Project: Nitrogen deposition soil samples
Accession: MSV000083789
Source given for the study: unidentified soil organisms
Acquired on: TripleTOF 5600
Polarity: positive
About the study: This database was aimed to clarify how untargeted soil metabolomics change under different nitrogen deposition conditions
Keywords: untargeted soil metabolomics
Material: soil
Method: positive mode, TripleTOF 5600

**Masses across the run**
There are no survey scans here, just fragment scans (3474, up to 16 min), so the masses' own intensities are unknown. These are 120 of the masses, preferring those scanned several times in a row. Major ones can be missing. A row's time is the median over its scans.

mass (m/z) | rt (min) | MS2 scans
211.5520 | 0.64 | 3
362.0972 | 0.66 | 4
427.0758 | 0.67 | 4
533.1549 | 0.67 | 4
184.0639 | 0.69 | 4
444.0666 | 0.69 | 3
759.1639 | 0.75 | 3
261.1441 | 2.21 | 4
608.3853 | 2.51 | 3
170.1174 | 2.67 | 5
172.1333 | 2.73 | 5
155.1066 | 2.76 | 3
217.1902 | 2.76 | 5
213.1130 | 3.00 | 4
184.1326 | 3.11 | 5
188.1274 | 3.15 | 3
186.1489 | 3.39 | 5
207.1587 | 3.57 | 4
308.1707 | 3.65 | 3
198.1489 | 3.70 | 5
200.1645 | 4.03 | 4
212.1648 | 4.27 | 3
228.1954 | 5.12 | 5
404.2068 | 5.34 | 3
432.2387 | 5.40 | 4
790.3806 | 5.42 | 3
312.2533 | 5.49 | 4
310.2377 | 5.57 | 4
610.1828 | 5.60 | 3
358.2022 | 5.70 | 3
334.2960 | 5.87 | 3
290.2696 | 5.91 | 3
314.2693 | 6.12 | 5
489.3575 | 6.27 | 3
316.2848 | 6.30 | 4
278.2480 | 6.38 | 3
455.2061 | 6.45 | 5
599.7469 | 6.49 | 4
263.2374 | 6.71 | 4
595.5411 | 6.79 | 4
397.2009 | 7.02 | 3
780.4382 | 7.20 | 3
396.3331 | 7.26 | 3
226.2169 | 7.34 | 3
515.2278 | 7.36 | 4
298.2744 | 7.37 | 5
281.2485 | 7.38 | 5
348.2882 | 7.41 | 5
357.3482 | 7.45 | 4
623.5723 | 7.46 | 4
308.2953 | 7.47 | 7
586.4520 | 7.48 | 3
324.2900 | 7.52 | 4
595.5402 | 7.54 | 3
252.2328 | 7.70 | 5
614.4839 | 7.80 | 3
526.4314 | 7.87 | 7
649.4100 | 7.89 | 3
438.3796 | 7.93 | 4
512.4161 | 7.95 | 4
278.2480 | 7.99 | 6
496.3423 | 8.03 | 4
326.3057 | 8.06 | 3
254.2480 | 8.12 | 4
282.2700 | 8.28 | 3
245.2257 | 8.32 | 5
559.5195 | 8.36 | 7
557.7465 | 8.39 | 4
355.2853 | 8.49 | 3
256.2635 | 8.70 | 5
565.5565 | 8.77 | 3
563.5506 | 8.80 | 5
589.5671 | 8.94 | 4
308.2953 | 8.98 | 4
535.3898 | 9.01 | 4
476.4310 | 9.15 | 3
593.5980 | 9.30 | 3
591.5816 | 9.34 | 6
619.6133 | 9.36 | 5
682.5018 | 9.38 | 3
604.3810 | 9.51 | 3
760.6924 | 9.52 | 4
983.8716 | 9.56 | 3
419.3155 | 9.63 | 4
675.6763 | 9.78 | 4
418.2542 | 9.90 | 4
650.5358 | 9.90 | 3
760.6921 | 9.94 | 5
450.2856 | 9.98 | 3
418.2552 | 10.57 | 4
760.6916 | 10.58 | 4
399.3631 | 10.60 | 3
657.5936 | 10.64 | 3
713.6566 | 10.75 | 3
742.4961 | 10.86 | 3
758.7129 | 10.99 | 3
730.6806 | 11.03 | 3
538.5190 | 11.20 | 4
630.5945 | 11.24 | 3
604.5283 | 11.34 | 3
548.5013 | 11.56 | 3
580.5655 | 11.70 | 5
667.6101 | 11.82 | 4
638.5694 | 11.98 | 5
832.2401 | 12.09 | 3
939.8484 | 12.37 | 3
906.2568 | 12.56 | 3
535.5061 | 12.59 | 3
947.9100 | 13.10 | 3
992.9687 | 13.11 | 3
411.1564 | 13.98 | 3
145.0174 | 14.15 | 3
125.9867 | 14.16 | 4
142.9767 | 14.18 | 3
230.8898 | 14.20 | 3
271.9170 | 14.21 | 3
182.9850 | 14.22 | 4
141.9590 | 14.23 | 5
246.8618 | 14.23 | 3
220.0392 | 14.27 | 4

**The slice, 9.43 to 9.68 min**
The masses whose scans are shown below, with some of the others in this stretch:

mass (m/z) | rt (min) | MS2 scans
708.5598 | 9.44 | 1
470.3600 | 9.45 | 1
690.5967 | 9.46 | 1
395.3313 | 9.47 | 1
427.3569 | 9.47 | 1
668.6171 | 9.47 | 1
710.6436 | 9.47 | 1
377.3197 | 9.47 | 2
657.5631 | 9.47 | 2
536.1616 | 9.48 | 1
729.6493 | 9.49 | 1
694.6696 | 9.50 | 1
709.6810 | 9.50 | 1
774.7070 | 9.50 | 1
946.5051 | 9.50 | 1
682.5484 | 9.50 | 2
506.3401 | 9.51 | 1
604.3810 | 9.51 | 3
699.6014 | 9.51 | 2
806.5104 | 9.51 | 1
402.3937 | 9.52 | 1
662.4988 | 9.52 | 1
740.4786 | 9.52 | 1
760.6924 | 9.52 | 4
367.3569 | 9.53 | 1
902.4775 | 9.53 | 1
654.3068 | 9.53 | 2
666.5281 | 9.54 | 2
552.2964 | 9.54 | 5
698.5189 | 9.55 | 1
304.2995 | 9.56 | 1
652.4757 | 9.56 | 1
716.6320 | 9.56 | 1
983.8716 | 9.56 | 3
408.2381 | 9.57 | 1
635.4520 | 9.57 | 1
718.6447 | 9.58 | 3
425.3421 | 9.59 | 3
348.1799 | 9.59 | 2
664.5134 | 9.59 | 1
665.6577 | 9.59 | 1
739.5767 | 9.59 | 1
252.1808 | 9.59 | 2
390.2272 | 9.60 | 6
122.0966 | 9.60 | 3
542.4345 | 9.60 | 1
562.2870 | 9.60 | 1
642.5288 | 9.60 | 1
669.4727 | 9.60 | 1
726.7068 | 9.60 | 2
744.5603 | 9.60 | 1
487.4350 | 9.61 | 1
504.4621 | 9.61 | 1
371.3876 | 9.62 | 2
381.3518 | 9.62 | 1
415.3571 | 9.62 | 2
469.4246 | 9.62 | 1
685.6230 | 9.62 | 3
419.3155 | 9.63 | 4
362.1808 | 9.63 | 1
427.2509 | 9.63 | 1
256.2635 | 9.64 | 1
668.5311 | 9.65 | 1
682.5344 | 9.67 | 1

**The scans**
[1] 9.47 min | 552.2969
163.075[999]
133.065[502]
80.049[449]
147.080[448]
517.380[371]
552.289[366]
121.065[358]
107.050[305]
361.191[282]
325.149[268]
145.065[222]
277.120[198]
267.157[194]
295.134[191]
Best ion formula, uncertain: C32H42NO7+.
Peak assignments:
  107.050: C7H7O+
  121.065: C8H9O+
  133.065: C9H9O+
  145.065: C10H9O+
  147.080: C10H11O+
  163.075: C10H11O2+
  267.157: C15H23O4+
  295.134: C19H19O3+
  552.289: precursor

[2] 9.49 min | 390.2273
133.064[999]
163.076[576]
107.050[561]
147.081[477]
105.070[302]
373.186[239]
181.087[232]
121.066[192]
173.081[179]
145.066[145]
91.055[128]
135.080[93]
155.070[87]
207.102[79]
The ion is C22H32NO5+.
Peak assignments:
  91.055: C7H7+
  105.070: C8H9+
  107.050: C7H7O+
  121.066: C8H9O+
  133.064: C9H9O+
  135.080: C9H11O+
  145.066: C10H9O+
  147.081: C10H11O+
  155.070: C8H11O3+
  163.076: C10H11O2+
  173.081: C8H13O4+
  181.087: C10H13O3+
  207.102: C12H15O3+ (C10H17NO2 lost)

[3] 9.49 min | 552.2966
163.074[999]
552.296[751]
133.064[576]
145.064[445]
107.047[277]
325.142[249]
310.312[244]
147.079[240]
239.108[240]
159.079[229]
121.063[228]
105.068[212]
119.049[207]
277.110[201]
Best ion formula, uncertain: C32H42NO7+.

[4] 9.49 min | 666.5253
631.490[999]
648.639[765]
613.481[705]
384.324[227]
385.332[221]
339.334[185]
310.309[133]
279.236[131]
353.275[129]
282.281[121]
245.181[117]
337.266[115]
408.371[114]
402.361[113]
Best ion formula, uncertain: C39H72NO7+. A better scan would help confirm this.
Peak assignments:
  282.281: C18H36NO+
  310.309: C20H40NO+
  385.332: C23H45O4+
  402.361: C23H48NO4+
  613.481: C39H65O5+ (2 H2O + NH3 lost)
  631.490: C39H67O6+ (H2O + NH3 lost)
Candidates for C39H68O7 [M+NH4]+, with the chance of each:
  Uvaricin, CCCCCCCCCCC(OC(C)=O)C1CCC(C2CCC(C(O)CCCCCCCCCCCCC3=CC(C)OC3=O)O2)O1, p=0.30
  other, p=0.70

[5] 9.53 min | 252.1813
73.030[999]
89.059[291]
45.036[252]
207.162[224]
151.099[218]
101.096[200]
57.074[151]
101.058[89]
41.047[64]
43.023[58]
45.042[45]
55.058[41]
The ion is C11H26NO5+. Another ion of the same compound would help confirm this. Much of the strong signal is not assigned to this ion.

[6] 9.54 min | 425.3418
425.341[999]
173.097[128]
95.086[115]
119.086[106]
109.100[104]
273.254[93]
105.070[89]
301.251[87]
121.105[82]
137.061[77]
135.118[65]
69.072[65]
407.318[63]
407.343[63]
Best ion formula, uncertain: C29H45O2+.
Peak assignments:
  95.086: C7H11+
  105.070: C8H9+
  109.100: C8H13+
  119.086: C9H11+
  137.061: C8H9O2+
  173.097: C12H13O+
  301.251: C21H33O+ (C8H12O lost)
  425.341: precursor

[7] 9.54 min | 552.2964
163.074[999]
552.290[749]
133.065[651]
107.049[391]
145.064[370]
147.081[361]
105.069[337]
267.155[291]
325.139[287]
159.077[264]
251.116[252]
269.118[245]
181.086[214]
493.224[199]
Precursor loses C3H9N to 493.224.

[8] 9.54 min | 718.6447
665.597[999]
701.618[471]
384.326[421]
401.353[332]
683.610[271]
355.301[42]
C44H84N3O4+; most likely C44H80N2O4 as [M+NH4]+. No structure assigned.
Peak assignments:
  355.301: C25H39O+
  384.326: C26H42NO+
  401.353: C26H45N2O+
  665.597: C44H77N2O2+ (2 H2O + NH3 lost)
  683.610: C44H79N2O3+ (H2O + NH3 lost)
  701.618: C44H81N2O4+ (NH3 lost)

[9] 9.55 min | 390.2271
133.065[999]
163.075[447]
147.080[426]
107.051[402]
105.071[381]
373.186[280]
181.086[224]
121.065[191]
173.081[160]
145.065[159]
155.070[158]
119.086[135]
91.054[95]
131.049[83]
The ion is C22H32NO5+.
Peak assignments:
  91.054: C7H7+
  105.071: C8H9+
  119.086: C9H11+
  121.065: C8H9O+
  131.049: C9H7O+
  133.065: C9H9O+
  145.065: C10H9O+
  147.080: C10H11O+
  155.070: C8H11O3+
  163.075: C10H11O2+
  173.081: C8H13O4+
  181.086: C10H13O3+

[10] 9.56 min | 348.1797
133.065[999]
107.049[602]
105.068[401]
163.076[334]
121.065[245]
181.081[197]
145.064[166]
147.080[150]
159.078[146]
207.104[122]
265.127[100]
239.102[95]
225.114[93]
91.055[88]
C19H26NO5+; most likely C19H22O5 as [M+NH4]+. No structure assigned.
Peak assignments:
  91.055: C7H7+
  107.049: C7H7O+
  121.065: C8H9O+
  133.065: C9H9O+
  145.064: C10H9O+
  147.080: C10H11O+
  163.076: C10H11O2+ (C9H15NO3 lost)
Candidates for C19H22O5 [M+NH4]+, with the chance of each:
  OCC(O)COc1ccc(Cc2ccc(OCC3CO3)cc2)cc1, p=0.18
  OCC(O)COc1ccccc1Cc1ccccc1OCC1CO1, p=0.06
  OCC(O)COc1ccccc1Cc1ccc(OCC2CO2)cc1, p=0.05
  other, p=0.71

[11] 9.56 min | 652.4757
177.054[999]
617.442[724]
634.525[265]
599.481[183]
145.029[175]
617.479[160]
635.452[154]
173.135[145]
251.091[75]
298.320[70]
[M+NH4]+ of C37H62O8; a weak lead is COc1cc(C=CC(=O)OCCCCCCCCCCCCCCCCCCCCCCCC(=O)OCC(O)CO)ccc1O or something close to it. Class: Cinnamic acids and derivatives.
Peak assignments:
  145.029: C9H5O2+
  177.054: C10H9O3+
  251.091: C13H15O5+
  617.442: C37H61O7+ (H2O + NH3 lost)
  635.452: C37H63O8+ (NH3 lost)
Candidates for C37H62O8 [M+NH4]+, with the chance of each:
  COc1cc(C=CC(=O)OCCCCCCCCCCCCCCCCCCCCCCCC(=O)OCC(O)CO)ccc1O, p=0.23
  COc1cc(C=CC(=O)OCC(O)COC(=O)CCCCCCCCCCCCCCCCCCCCCCCO)ccc1O (in silico), p=0.07
  other, p=0.70

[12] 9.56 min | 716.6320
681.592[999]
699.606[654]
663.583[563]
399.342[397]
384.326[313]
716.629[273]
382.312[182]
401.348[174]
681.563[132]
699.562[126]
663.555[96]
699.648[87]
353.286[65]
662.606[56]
Candidate ion formulas, none certain: C42H87NO5P+ 0.29. Precursor loses NH3 to 699.606, H2O + NH3 to 681.592.

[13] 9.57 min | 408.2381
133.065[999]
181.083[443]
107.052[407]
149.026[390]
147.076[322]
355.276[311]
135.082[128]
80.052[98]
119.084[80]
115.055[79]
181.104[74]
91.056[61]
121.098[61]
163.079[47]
Best ion formula, uncertain: C22H34NO6+. Another ion of the same compound would help confirm this.
Peak assignments:
  115.055: C9H7+
  119.084: C9H11+
  133.065: C9H9O+
  135.082: C9H11O+

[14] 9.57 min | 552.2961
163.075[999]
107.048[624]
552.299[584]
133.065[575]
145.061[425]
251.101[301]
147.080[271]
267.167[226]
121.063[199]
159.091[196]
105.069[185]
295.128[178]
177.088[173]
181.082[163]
Unassigned.

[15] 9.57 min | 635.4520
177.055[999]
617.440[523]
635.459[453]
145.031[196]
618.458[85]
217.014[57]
Appears at about the same time as scan 11, and the two masses fit one molecule, C37H62O8, as [M+NH4]+ there and [M+H]+ here. [M+H]+ of C37H62O8; a weak lead is COc1cc(C=CC(=O)OCCCCCCCCCCCCCCCCCCCCCCCC(=O)OCC(O)CO)ccc1O or something close to it.
Peak assignments:
  177.055: C10H9O3+
  617.440: C37H61O7+ (H2O lost)
  635.459: precursor
Candidates for C37H62O8 [M+H]+, with the chance of each:
  COc1cc(C=CC(=O)OCCCCCCCCCCCCCCCCCCCCCCCC(=O)OCC(O)CO)ccc1O, p=0.36
  COc1cc(C=CC(=O)OCC(O)COC(=O)CCCCCCCCCCCCCCCCCCCCCCCO)ccc1O (in silico), p=0.04
  other, p=0.60

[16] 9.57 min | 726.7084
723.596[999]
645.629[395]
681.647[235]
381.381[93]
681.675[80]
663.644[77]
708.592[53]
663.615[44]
Best ion formula, uncertain: C44H92N3O4+. Another ion of the same compound would help confirm this.

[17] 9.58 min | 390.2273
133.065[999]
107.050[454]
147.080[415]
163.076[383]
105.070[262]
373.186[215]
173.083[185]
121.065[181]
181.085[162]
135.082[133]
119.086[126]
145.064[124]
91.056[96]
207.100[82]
The ion is C22H32NO5+.
Peak assignments:
  105.070: C8H9+
  107.050: C7H7O+
  119.086: C9H11+
  121.065: C8H9O+
  133.065: C9H9O+
  145.064: C10H9O+
  147.080: C10H11O+
  163.076: C10H11O2+
  173.083: C11H11NO+•
  181.085: C10H13O3+
  207.100: C12H15O3+ (C10H17NO2 lost)

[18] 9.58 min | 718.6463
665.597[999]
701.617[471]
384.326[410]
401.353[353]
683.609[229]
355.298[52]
C44H84N3O4+; most likely C44H80N2O4 as [M+NH4]+. No structure assigned.
Peak assignments:
  384.326: C26H42NO+
  401.353: C26H45N2O+
  665.597: C44H77N2O2+ (2 H2O + NH3 lost)
  683.609: C44H79N2O3+ (H2O + NH3 lost)
  701.617: C44H81N2O4+ (NH3 lost)

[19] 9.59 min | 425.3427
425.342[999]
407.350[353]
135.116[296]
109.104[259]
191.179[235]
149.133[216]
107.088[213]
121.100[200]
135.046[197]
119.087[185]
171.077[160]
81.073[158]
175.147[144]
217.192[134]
Best ion formula, uncertain: C29H45O2+.

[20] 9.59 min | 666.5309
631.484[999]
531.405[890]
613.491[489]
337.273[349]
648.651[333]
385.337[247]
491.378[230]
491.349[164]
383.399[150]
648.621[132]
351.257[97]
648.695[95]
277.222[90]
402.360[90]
Best ion formula, uncertain: C39H72NO7+.

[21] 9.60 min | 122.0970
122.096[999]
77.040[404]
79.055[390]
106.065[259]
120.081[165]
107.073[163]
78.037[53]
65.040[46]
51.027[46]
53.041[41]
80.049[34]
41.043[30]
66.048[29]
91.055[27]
C8H12N+; most likely C8H11N as [M+H]+. No structure assigned.
Peak assignments:
  77.040: C6H5+ (C2H7N lost)
  79.055: C6H7+ (C2H5N lost)
  80.049: C5H6N+ (C3H6 lost)
  91.055: C7H7+ (CH5N lost)
  106.065: C7H8N+ (CH4 lost)
  107.073: C7H9N+•
  122.096: precursor
Candidates for C8H11N [M+H]+, with the chance of each:
  2,4,6-Trimethylpyridine, Cc1cc(C)nc(C)c1, p=0.28
  2,3,6-trimethylpyridine, Cc1ccc(C)c(C)n1, p=0.06
  2,3,5-Trimethylpyridine, Cc1cnc(C)c(C)c1, p=0.04
  other, p=0.62

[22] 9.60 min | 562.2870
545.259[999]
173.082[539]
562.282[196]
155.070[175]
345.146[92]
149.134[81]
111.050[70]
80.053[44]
Best ion formula, uncertain: C26H44NO12+.
Peak assignments:
  155.070: C8H11O3+
  173.082: C8H13O4+
  545.259: C26H41O12+ (NH3 lost)
  562.282: precursor

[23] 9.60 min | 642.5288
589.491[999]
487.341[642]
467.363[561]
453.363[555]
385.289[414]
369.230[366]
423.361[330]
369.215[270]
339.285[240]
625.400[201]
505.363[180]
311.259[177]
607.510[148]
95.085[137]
Small ions: 95.085 C7H11+.

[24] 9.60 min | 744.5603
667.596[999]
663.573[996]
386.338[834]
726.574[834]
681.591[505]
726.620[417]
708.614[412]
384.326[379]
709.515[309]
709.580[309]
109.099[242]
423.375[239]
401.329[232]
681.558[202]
Not annotated.

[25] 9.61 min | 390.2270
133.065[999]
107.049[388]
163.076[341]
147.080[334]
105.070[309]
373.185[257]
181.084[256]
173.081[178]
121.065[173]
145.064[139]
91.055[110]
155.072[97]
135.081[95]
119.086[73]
The ion is C22H32NO5+.
Peak assignments:
  91.055: C7H7+
  105.070: C8H9+
  107.049: C7H7O+
  119.086: C9H11+
  121.065: C8H9O+
  133.065: C9H9O+
  135.081: C9H11O+
  145.064: C10H9O+
  147.080: C10H11O+
  163.076: C10H11O2+
  173.081: C8H13O4+

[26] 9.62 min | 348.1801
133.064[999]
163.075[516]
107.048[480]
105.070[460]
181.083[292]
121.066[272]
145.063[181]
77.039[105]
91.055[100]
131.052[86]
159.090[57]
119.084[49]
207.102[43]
C19H26NO5+; most likely C19H22O5 as [M+NH4]+. No structure assigned.
Peak assignments:
  77.039: C6H5+
  91.055: C7H7+
  105.070: C8H9+
  107.048: C7H7O+
  121.066: C8H9O+
  133.064: C9H9O+
  163.075: C10H11O2+ (C9H15NO3 lost)
  207.102: C12H15O3+ (C7H11NO2 lost)
Candidates for C19H22O5 [M+NH4]+, with the chance of each:
  OCC(O)COc1ccc(Cc2ccc(OCC3CO3)cc2)cc1, p=0.18
  OCC(O)COc1ccccc1Cc1ccccc1OCC1CO1, p=0.06
  OCC(O)COc1ccccc1Cc1ccc(OCC2CO2)cc1, p=0.05
  other, p=0.71

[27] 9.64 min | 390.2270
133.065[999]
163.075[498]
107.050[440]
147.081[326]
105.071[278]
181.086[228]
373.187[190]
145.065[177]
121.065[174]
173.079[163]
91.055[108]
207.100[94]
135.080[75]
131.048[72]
The ion is C22H32NO5+.
Peak assignments:
  91.055: C7H7+
  105.071: C8H9+
  107.050: C7H7O+
  121.065: C8H9O+
  131.048: C9H7O+
  133.065: C9H9O+
  135.080: C9H11O+
  145.065: C10H9O+
  147.081: C10H11O+
  163.075: C10H11O2+
  181.086: C10H13O3+

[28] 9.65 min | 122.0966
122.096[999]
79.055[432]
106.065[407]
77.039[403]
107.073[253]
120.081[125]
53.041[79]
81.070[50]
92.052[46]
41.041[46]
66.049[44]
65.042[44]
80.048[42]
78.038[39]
C8H12N+; most likely C8H11N as [M+H]+. No structure assigned.
Peak assignments:
  77.039: C6H5+ (C2H7N lost)
  79.055: C6H7+ (C2H5N lost)
  80.048: C5H6N+ (C3H6 lost)
  81.070: C6H9+ (C2H3N lost)
  106.065: C7H8N+ (CH4 lost)
  107.073: C7H9N+•
  122.096: precursor
Candidates for C8H11N [M+H]+, with the chance of each:
  2,4,6-Trimethylpyridine, Cc1cc(C)nc(C)c1, p=0.28
  2,3,6-trimethylpyridine, Cc1ccc(C)c(C)n1, p=0.06
  2,3,5-Trimethylpyridine, Cc1cnc(C)c(C)c1, p=0.04
  other, p=0.62

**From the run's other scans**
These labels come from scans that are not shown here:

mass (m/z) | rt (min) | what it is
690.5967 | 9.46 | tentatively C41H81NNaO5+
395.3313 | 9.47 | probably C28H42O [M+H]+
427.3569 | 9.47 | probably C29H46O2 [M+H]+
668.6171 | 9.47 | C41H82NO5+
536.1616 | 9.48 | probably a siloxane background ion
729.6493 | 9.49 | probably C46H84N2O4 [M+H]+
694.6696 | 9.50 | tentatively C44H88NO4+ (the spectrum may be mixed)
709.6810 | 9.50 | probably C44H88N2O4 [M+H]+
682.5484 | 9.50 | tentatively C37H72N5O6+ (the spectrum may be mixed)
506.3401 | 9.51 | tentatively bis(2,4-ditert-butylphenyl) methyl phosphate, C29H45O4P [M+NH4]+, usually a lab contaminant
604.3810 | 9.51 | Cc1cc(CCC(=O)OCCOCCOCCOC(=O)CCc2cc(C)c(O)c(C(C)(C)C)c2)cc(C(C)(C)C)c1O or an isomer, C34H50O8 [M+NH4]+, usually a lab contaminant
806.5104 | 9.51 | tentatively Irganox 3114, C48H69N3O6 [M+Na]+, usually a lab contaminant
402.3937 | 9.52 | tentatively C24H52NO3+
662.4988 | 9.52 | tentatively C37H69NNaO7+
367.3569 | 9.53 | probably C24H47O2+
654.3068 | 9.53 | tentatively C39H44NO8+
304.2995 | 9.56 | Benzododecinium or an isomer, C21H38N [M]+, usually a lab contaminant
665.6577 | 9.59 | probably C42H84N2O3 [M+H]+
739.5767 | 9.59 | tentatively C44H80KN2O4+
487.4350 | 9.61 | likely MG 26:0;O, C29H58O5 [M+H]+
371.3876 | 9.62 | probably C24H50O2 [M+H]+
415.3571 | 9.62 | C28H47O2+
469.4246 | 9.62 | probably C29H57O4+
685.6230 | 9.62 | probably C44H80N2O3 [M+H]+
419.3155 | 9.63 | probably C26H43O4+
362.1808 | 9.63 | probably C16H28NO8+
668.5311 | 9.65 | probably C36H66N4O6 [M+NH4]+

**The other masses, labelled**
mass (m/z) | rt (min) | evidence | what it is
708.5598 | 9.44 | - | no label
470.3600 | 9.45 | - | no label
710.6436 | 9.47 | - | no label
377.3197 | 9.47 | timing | probably [M+H-H2O]+ of the molecule that gives 395.3313 (C28H42O)
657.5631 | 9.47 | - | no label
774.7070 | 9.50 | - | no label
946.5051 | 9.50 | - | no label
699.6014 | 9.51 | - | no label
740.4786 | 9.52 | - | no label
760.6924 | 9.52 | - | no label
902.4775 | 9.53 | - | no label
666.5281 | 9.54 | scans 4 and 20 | tentatively C39H72NO7+
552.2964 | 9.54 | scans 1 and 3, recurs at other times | tentatively C32H42NO7+ (perhaps background, or a peak's tail)
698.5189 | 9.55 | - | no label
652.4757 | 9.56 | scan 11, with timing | probably [M+NH4]+ of the molecule that gives 635.4520 (C37H62O8)
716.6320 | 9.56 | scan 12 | no label
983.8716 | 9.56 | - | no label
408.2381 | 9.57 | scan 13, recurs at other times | tentatively C22H34NO6+ (perhaps background, or a peak's tail)
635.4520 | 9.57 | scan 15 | tentatively COc1cc(C=CC(=O)OCCCCCCCCCCCCCCCCCCCCCCCC(=O)OCC(O)CO)ccc1O or an isomer, C37H62O8 [M+H]+
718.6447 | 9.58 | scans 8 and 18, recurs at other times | probably C44H80N2O4 [M+NH4]+ (perhaps background, or a peak's tail)
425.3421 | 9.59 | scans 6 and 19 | tentatively C29H45O2+
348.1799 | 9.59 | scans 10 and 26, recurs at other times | probably C19H22O5 [M+NH4]+ (perhaps background, or a peak's tail)
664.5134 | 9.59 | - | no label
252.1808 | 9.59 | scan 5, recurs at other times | probably C11H26NO5+ (the spectrum may be mixed) (perhaps background, or a peak's tail)
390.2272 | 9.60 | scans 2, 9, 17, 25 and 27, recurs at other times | C22H32NO5+ (perhaps background, or a peak's tail)
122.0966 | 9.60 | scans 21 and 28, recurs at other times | probably C8H11N [M+H]+ (perhaps background, or a peak's tail)
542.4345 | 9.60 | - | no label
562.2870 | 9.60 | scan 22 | tentatively C26H44NO12+
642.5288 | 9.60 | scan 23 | no label
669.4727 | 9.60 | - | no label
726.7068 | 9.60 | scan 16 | tentatively C44H92N3O4+
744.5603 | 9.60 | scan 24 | no label
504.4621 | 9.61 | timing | probably [M+NH4]+ of the molecule that gives 487.4350 (likely MG 26:0;O)
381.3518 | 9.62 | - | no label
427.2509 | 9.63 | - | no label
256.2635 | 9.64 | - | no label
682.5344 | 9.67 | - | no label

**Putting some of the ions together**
- At 9.47 min, 2 masses probably come from one molecule, C28H42O: 395.3313 [M+H]+ and 377.3197 [M+H-H2O]+.
- At 9.57 min, 2 masses probably come from one molecule, tentatively COc1cc(C=CC(=O)OCCCCCCCCCCCCCCCCCCCCCCCC(=O)OCC(O)CO)ccc1O or an isomer (C37H62O8): 635.4520 [M+H]+ and 652.4757 [M+NH4]+.
- At 9.61 min, 2 masses probably come from one molecule, likely MG 26:0;O (C29H58O5): 487.4350 [M+H]+ and 504.4621 [M+NH4]+.